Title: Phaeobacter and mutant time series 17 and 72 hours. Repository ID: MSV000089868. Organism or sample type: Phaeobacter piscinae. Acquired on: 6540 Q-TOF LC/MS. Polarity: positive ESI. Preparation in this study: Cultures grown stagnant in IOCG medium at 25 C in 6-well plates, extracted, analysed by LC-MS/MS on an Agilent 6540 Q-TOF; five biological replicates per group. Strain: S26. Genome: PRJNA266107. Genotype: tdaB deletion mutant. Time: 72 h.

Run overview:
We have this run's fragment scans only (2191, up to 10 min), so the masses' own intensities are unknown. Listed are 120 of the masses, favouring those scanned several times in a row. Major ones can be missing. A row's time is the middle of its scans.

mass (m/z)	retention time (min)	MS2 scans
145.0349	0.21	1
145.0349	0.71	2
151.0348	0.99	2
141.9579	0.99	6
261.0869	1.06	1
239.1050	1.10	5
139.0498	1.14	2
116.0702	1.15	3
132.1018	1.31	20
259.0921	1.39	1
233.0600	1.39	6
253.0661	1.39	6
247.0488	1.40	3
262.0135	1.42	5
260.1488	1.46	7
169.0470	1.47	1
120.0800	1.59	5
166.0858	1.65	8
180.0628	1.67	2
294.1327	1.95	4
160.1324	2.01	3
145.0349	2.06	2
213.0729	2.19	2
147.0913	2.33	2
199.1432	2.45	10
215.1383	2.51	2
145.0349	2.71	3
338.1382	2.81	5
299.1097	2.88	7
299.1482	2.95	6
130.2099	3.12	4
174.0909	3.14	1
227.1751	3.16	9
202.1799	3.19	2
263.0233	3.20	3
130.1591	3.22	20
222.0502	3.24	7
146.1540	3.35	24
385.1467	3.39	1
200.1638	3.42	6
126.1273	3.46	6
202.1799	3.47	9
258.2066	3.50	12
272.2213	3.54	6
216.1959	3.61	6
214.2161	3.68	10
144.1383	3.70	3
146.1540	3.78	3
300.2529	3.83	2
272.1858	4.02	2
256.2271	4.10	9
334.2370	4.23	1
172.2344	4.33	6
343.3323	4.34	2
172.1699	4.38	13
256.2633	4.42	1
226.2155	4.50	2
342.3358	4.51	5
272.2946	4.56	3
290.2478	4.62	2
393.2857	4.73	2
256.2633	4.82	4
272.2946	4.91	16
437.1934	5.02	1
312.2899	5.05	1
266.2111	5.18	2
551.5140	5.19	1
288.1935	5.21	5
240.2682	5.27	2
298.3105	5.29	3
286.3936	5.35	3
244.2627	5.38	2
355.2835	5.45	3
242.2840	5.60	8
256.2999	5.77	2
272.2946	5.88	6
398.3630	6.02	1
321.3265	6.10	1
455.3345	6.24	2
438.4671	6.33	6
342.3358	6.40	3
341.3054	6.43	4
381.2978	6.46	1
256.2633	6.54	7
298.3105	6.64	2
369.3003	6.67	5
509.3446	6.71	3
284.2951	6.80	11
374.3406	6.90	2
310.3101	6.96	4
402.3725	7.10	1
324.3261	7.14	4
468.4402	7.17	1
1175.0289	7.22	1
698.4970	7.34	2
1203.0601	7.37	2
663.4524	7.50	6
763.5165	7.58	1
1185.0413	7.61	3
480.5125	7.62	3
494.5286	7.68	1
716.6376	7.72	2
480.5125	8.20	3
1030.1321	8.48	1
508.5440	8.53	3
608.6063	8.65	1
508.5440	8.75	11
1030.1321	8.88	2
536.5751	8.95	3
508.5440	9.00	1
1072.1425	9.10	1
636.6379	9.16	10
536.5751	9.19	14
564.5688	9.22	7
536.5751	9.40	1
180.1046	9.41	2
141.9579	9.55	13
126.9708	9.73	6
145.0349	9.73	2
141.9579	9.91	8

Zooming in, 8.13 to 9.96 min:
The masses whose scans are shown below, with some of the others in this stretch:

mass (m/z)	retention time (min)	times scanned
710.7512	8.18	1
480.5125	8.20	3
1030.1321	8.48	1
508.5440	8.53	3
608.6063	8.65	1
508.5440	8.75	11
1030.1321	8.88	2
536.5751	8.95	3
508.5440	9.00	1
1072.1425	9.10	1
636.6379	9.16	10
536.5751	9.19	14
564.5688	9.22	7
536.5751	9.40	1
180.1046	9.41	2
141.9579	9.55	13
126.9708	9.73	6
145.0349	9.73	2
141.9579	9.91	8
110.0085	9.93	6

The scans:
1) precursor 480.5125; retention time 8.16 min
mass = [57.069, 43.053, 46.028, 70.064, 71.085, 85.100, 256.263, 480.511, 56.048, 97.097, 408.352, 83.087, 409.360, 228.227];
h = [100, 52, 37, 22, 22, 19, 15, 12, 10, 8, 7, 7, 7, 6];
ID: Likely formula C32H65NO ([M+H]+, ion C32H66NO+). Estimated probability 0.96.
Fragment ions:
  43.053: C3H7+
  46.028: CH4NO+
  57.069: C4H9+
  71.085: C5H11+
  85.100: C6H13+
  256.263: C16H34NO+
  480.511: C32H66NO+ precursor
Chance of each structure for C32H65NO [M+H]+:
  0.16 CCCCCCCCCCCCCCCCN(C=O)CCCCCCCCCCCCCCC (in silico)
  0.03 N-hexadecylhexadecanamide, CCCCCCCCCCCCCCCCNC(=O)CCCCCCCCCCCCCCC
  0.81 none of these

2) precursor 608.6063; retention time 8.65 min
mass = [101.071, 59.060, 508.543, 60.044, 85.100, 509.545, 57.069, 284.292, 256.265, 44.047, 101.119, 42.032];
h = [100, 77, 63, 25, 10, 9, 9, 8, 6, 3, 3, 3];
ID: By mass alone: 101.071 C4H9N2O+, 60.044 C2H6NO+, 59.060 C2H7N2+, 57.069 C4H9+. Ranked ion formulas (unconfirmed): C38H78N3O2+, score 0.37.

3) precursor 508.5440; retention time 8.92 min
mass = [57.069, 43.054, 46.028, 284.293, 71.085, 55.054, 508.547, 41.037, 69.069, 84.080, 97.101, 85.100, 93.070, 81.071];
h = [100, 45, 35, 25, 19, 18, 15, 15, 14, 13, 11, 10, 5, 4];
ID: Likely formula C34H69NO ([M+H]+, ion C34H70NO+). Estimated probability 0.81.
Fragment ions:
  43.054: C3H7+
  46.028: CH4NO+
  55.054: C4H7+
  57.069: C4H9+
  69.069: C5H9+
  71.085: C5H11+
  84.080: C5H10N+
  85.100: C6H13+
  93.070: C7H9+
  97.101: C7H13+
  284.293: C18H38NO+
  508.547: C34H70NO+ precursor

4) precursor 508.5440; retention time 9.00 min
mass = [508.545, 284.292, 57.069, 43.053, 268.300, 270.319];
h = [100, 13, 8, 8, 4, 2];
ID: Tentative composition C34H70NO+. This scan alone may not settle the call.

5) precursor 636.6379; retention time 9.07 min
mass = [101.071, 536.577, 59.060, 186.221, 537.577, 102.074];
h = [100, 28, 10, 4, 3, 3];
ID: By mass alone: 101.071 C4H9N2O+, 59.060 C2H7N2+. Ranked ion formulas (unconfirmed): C40H82N3O2+, score 0.35.

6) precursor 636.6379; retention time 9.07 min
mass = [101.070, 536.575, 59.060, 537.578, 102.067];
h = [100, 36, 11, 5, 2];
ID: By mass alone: 101.070 C4H9N2O+, 59.060 C2H7N2+. Ranked ion formulas (unconfirmed): C40H82N3O2+, score 0.27.

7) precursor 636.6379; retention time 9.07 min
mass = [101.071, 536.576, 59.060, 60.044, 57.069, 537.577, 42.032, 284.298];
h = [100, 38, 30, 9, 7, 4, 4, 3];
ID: By mass alone: 101.071 C4H9N2O+, 60.044 C2H6NO+, 59.060 C2H7N2+, 57.069 C4H9+. Ranked ion formulas (unconfirmed): C40H82N3O2+, score 0.12.

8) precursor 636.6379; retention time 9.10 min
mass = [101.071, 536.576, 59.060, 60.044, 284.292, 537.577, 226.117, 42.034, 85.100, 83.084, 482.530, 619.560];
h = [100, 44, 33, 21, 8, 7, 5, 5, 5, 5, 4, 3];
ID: By mass alone: 101.071 C4H9N2O+, 60.044 C2H6NO+, 59.060 C2H7N2+, 42.034 C2H4N+. Ranked ion formulas (unconfirmed): C40H82N3O2+, score 0.10.

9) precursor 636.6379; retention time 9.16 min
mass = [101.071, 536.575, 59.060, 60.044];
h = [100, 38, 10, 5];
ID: By mass alone: 101.071 C4H9N2O+, 60.044 C2H6NO+, 59.060 C2H7N2+. Ranked ion formulas (unconfirmed): C40H82N3O2+, score 0.25.

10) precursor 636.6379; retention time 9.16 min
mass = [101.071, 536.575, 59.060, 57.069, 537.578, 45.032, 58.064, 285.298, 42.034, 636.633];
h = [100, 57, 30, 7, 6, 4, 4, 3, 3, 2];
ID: By mass alone: 101.071 C4H9N2O+, 59.060 C2H7N2+, 57.069 C4H9+. Ranked ion formulas (unconfirmed): C40H82N3O2+, score 0.09.

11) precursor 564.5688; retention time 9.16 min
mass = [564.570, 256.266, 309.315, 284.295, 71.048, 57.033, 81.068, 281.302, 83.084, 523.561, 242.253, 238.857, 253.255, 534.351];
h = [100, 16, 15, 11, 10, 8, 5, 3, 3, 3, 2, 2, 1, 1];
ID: Tentative composition C37H74NO2+. Estimated probability 0.77.
Fragment ions:
  57.033: C3H5O+
  71.048: C4H7O+
  83.084: C6H11+
  284.295: C18H38NO+
  309.315: C21H41O+
  564.570: C37H74NO2+ precursor
Chance of each structure for C37H73NO2 [M+H]+:
  0.16 N-[(E)-4-hydroxynonadec-5-en-3-yl]octadecanamide, CCCCCCCCCCCCCC=CC(O)C(CC)NC(=O)CCCCCCCCCCCCCCCCC
  0.13 CCCCCCCCCCCCCCC(=O)NC(CC)C(O)CCCCCCCCCC1CC1CCCCCC
  0.71 none of these

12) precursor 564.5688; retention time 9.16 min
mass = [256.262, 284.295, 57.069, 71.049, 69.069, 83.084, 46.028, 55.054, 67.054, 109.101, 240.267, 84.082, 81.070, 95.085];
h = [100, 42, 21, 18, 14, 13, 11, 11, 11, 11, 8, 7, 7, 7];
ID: Tentative composition C37H74NO2+. This scan alone may not settle the call. Estimated probability 0.82.
Fragment ions:
  46.028: CH4NO+
  55.054: C4H7+
  57.069: C4H9+
  67.054: C5H7+
  69.069: C5H9+
  71.049: C4H7O+
  81.070: C6H9+
  95.085: C7H11+
  109.101: C8H13+
  240.267: C16H34N+
  256.262: C16H34NO+
  284.295: C18H38NO+

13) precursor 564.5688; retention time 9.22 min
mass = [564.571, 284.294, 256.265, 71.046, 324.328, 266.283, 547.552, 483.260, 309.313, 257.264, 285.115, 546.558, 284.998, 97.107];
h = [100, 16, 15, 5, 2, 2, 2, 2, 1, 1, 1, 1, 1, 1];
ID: Tentative composition C37H74NO2+. Estimated probability 0.84.
Fragment ions:
  256.265: C16H34NO+
  266.283: C18H36N+
  284.294: C18H38NO+
  324.328: C21H42NO+
  546.558: C37H72NO+
  564.571: C37H74NO2+ precursor

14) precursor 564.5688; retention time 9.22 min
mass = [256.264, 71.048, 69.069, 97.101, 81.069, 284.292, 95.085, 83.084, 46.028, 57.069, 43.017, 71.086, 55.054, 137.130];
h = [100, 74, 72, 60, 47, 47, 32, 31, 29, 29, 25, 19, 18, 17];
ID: Tentative composition C37H74NO2+. This scan alone may not settle the call. Estimated probability 0.82.
Fragment ions:
  43.017: C2H3O+
  46.028: CH4NO+
  55.054: C4H7+
  57.069: C4H9+
  69.069: C5H9+
  71.048: C4H7O+
  71.086: C5H11+
  81.069: C6H9+
  95.085: C7H11+
  97.101: C7H13+
  256.264: C16H34NO+

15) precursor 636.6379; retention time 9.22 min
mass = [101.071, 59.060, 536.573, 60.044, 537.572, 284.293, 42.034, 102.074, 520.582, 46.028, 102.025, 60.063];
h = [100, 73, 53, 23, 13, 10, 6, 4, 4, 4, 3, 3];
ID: By mass alone: 101.071 C4H9N2O+, 60.044 C2H6NO+, 59.060 C2H7N2+, 42.034 C2H4N+. Ranked ion formulas (unconfirmed): C40H82N3O2+, score 0.10.

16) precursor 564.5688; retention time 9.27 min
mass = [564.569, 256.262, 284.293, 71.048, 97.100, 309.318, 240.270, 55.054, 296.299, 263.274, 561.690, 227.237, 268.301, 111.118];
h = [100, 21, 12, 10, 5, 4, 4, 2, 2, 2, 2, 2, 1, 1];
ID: Tentative composition C37H74NO2+. Estimated probability 0.73.
Fragment ions:
  55.054: C4H7+
  71.048: C4H7O+
  97.100: C7H13+
  227.237: C15H31O+
  240.270: C16H34N+
  256.262: C16H34NO+
  263.274: C19H35+
  268.301: C18H38N+
  284.293: C18H38NO+
  564.569: C37H74NO2+ precursor

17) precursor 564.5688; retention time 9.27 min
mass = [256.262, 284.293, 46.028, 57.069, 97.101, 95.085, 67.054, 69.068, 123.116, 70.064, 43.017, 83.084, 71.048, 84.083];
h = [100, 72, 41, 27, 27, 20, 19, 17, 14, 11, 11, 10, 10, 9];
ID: Tentative composition C37H74NO2+. This scan alone may not settle the call. Estimated probability 0.72.
Fragment ions:
  43.017: C2H3O+
  46.028: CH4NO+
  57.069: C4H9+
  67.054: C5H7+
  70.064: C4H8N+
  71.048: C4H7O+
  95.085: C7H11+
  97.101: C7H13+
  123.116: C9H15+
  256.262: C16H34NO+
  284.293: C18H38NO+

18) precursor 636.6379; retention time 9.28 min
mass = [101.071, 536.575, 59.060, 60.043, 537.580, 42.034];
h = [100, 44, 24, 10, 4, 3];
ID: By mass alone: 101.071 C4H9N2O+, 60.043 C2H6NO+, 59.060 C2H7N2+. Ranked ion formulas (unconfirmed): C40H82N3O2+, score 0.08.

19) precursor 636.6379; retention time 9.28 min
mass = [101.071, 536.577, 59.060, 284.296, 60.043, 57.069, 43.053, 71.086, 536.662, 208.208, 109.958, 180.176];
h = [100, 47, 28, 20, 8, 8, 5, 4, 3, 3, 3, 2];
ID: By mass alone: 101.071 C4H9N2O+, 59.060 C2H7N2+, 57.069 C4H9+. Ranked ion formulas (unconfirmed): C40H82N3O2+, score 0.13.

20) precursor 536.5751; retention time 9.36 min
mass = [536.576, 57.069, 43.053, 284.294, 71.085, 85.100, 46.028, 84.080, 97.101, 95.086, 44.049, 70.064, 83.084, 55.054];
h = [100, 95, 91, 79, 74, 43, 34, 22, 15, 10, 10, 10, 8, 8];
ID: Likely formula C36H73NO ([M+H]+, ion C36H74NO+). Estimated probability 0.97.
Fragment ions:
  43.053: C3H7+
  44.049: C2H6N+
  46.028: CH4NO+
  55.054: C4H7+
  57.069: C4H9+
  70.064: C4H8N+
  71.085: C5H11+
  83.084: C6H11+
  84.080: C5H10N+
  85.100: C6H13+
  95.086: C7H11+
  97.101: C7H13+
  284.294: C18H38NO+
  536.576: C36H74NO+ precursor
Chance of each structure for C36H73NO [M+H]+:
  0.34 N-octadecyloctadecanamide, CCCCCCCCCCCCCCCCCCNC(=O)CCCCCCCCCCCCCCCCC
  0.07 N-octadecyloctadecan-1-imine oxide, CCCCCCCCCCCCCCCCCC=[N+]([O-])CCCCCCCCCCCCCCCCCC
  0.05 16-methyl-N-(16-methylheptadecyl)heptadecanamide, CC(C)CCCCCCCCCCCCCCCNC(=O)CCCCCCCCCCCCCCC(C)C
  0.04 CCCCCCCCCCCCCCCCCCN(C=O)CCCCCCCCCCCCCCCCC (in silico)
  0.50 none of these

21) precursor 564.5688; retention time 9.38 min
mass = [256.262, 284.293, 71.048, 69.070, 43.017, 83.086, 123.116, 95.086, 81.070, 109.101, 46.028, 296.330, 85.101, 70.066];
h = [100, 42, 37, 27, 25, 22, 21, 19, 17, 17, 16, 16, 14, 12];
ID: Tentative composition C37H74NO2+. This scan alone may not settle the call. Estimated probability 0.81.
Fragment ions:
  43.017: C2H3O+
  46.028: CH4NO+
  69.070: C5H9+
  70.066: C4H8N+
  71.048: C4H7O+
  81.070: C6H9+
  83.086: C6H11+
  85.101: C6H13+
  95.086: C7H11+
  109.101: C8H13+
  123.116: C9H15+
  256.262: C16H34NO+
  284.293: C18H38NO+
  296.330: C20H42N+

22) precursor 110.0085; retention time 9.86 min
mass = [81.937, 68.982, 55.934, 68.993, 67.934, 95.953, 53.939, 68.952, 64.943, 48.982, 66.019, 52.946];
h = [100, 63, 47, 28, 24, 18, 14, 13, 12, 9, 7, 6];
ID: Likely inorganic or metal-containing ion. Estimated probability 0.80.

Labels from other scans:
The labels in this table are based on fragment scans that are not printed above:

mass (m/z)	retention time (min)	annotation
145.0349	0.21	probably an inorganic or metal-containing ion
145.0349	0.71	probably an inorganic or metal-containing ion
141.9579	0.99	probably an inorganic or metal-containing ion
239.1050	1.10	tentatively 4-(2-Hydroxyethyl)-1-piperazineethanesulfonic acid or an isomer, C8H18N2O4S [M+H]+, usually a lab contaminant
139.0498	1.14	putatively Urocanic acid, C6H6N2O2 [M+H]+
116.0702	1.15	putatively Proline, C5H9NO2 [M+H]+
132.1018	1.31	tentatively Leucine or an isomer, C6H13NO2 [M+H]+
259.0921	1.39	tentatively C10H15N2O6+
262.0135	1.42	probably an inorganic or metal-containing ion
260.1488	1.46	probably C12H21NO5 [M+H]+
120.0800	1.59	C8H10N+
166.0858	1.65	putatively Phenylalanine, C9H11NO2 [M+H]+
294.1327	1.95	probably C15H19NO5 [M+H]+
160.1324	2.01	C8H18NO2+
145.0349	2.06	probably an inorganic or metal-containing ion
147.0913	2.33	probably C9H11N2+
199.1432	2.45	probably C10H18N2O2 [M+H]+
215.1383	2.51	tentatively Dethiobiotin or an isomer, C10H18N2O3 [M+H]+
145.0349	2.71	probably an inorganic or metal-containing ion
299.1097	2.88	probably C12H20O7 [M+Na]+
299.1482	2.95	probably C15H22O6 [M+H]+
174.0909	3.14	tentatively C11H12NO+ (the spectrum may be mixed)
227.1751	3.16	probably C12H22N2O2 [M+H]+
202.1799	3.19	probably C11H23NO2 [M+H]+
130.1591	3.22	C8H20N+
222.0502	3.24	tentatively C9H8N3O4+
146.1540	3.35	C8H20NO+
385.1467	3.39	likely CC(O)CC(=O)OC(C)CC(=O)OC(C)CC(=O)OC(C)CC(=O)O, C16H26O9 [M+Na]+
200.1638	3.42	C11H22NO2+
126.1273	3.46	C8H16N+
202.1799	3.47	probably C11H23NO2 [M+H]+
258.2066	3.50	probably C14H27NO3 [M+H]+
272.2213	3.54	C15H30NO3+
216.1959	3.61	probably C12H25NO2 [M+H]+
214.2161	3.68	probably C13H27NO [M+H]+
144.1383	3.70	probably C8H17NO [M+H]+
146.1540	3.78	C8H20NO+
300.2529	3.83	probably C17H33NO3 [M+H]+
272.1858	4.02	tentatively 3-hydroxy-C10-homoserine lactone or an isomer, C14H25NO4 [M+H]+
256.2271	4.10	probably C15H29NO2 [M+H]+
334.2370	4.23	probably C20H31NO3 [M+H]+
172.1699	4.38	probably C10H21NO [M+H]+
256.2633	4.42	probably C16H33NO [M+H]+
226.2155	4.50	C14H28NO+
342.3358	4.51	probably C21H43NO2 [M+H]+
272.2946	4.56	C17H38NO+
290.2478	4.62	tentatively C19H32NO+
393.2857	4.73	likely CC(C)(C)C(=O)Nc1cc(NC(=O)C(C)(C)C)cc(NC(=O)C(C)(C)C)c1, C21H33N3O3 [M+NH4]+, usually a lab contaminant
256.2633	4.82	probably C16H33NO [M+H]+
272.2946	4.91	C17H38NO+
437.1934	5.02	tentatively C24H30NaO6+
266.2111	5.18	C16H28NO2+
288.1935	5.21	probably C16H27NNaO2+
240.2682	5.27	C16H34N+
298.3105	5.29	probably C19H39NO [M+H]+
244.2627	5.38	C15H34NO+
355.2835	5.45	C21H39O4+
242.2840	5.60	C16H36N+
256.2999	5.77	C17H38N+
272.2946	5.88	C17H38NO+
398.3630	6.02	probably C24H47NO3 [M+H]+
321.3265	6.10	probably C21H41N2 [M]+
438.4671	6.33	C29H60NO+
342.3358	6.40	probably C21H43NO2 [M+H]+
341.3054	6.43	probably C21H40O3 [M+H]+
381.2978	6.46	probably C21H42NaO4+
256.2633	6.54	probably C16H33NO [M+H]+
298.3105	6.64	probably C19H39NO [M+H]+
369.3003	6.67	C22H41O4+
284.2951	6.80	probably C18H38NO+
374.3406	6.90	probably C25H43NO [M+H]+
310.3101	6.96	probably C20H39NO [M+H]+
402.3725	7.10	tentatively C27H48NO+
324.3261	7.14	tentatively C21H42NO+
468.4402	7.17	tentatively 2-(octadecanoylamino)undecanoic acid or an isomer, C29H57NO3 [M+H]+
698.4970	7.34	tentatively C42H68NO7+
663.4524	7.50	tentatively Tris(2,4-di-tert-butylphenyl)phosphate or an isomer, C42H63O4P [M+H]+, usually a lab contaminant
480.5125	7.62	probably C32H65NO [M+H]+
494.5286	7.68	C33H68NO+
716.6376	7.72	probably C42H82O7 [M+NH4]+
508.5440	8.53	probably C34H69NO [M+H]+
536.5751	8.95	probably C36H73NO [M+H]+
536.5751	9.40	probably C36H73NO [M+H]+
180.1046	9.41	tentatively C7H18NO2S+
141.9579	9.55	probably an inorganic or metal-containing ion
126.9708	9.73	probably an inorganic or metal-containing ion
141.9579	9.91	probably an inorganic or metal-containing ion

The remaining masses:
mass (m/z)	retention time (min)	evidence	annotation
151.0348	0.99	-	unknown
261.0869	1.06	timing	probably [M+Na]+ of the molecule that gives 239.1050 (C8H18N2O4S), usually a lab contaminant
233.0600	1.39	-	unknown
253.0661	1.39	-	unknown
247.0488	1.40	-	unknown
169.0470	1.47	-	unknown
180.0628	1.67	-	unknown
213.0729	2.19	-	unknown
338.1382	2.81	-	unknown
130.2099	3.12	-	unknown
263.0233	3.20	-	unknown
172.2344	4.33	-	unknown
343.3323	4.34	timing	probably [2M+H]+ of the molecule that gives 172.1699 (C10H21NO)
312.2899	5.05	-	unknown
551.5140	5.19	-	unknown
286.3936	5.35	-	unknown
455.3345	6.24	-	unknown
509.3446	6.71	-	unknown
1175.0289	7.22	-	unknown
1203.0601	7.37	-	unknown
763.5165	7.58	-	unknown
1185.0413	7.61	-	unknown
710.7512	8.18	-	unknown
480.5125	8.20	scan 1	probably C32H65NO [M+H]+
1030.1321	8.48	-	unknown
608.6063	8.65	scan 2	unknown
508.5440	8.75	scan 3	probably C34H69NO [M+H]+
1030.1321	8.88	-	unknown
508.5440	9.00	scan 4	tentatively C34H70NO+
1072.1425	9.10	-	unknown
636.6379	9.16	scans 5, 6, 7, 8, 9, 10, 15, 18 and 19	unknown
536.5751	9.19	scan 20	probably C36H73NO [M+H]+
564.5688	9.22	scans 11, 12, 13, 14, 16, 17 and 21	tentatively C37H74NO2+
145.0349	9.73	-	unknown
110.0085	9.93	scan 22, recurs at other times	probably an inorganic or metal-containing ion (perhaps background, or a peak's tail)

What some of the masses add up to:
- At 1.10 min, 2 masses probably come from one molecule, tentatively 4-(2-Hydroxyethyl)-1-piperazineethanesulfonic acid or an isomer (C8H18N2O4S), usually a lab contaminant: 239.1050 [M+H]+ and 261.0869 [M+Na]+.
- At 4.38 min, 2 masses probably come from one molecule, C10H21NO: 172.1699 [M+H]+ and 343.3323 [2M+H]+.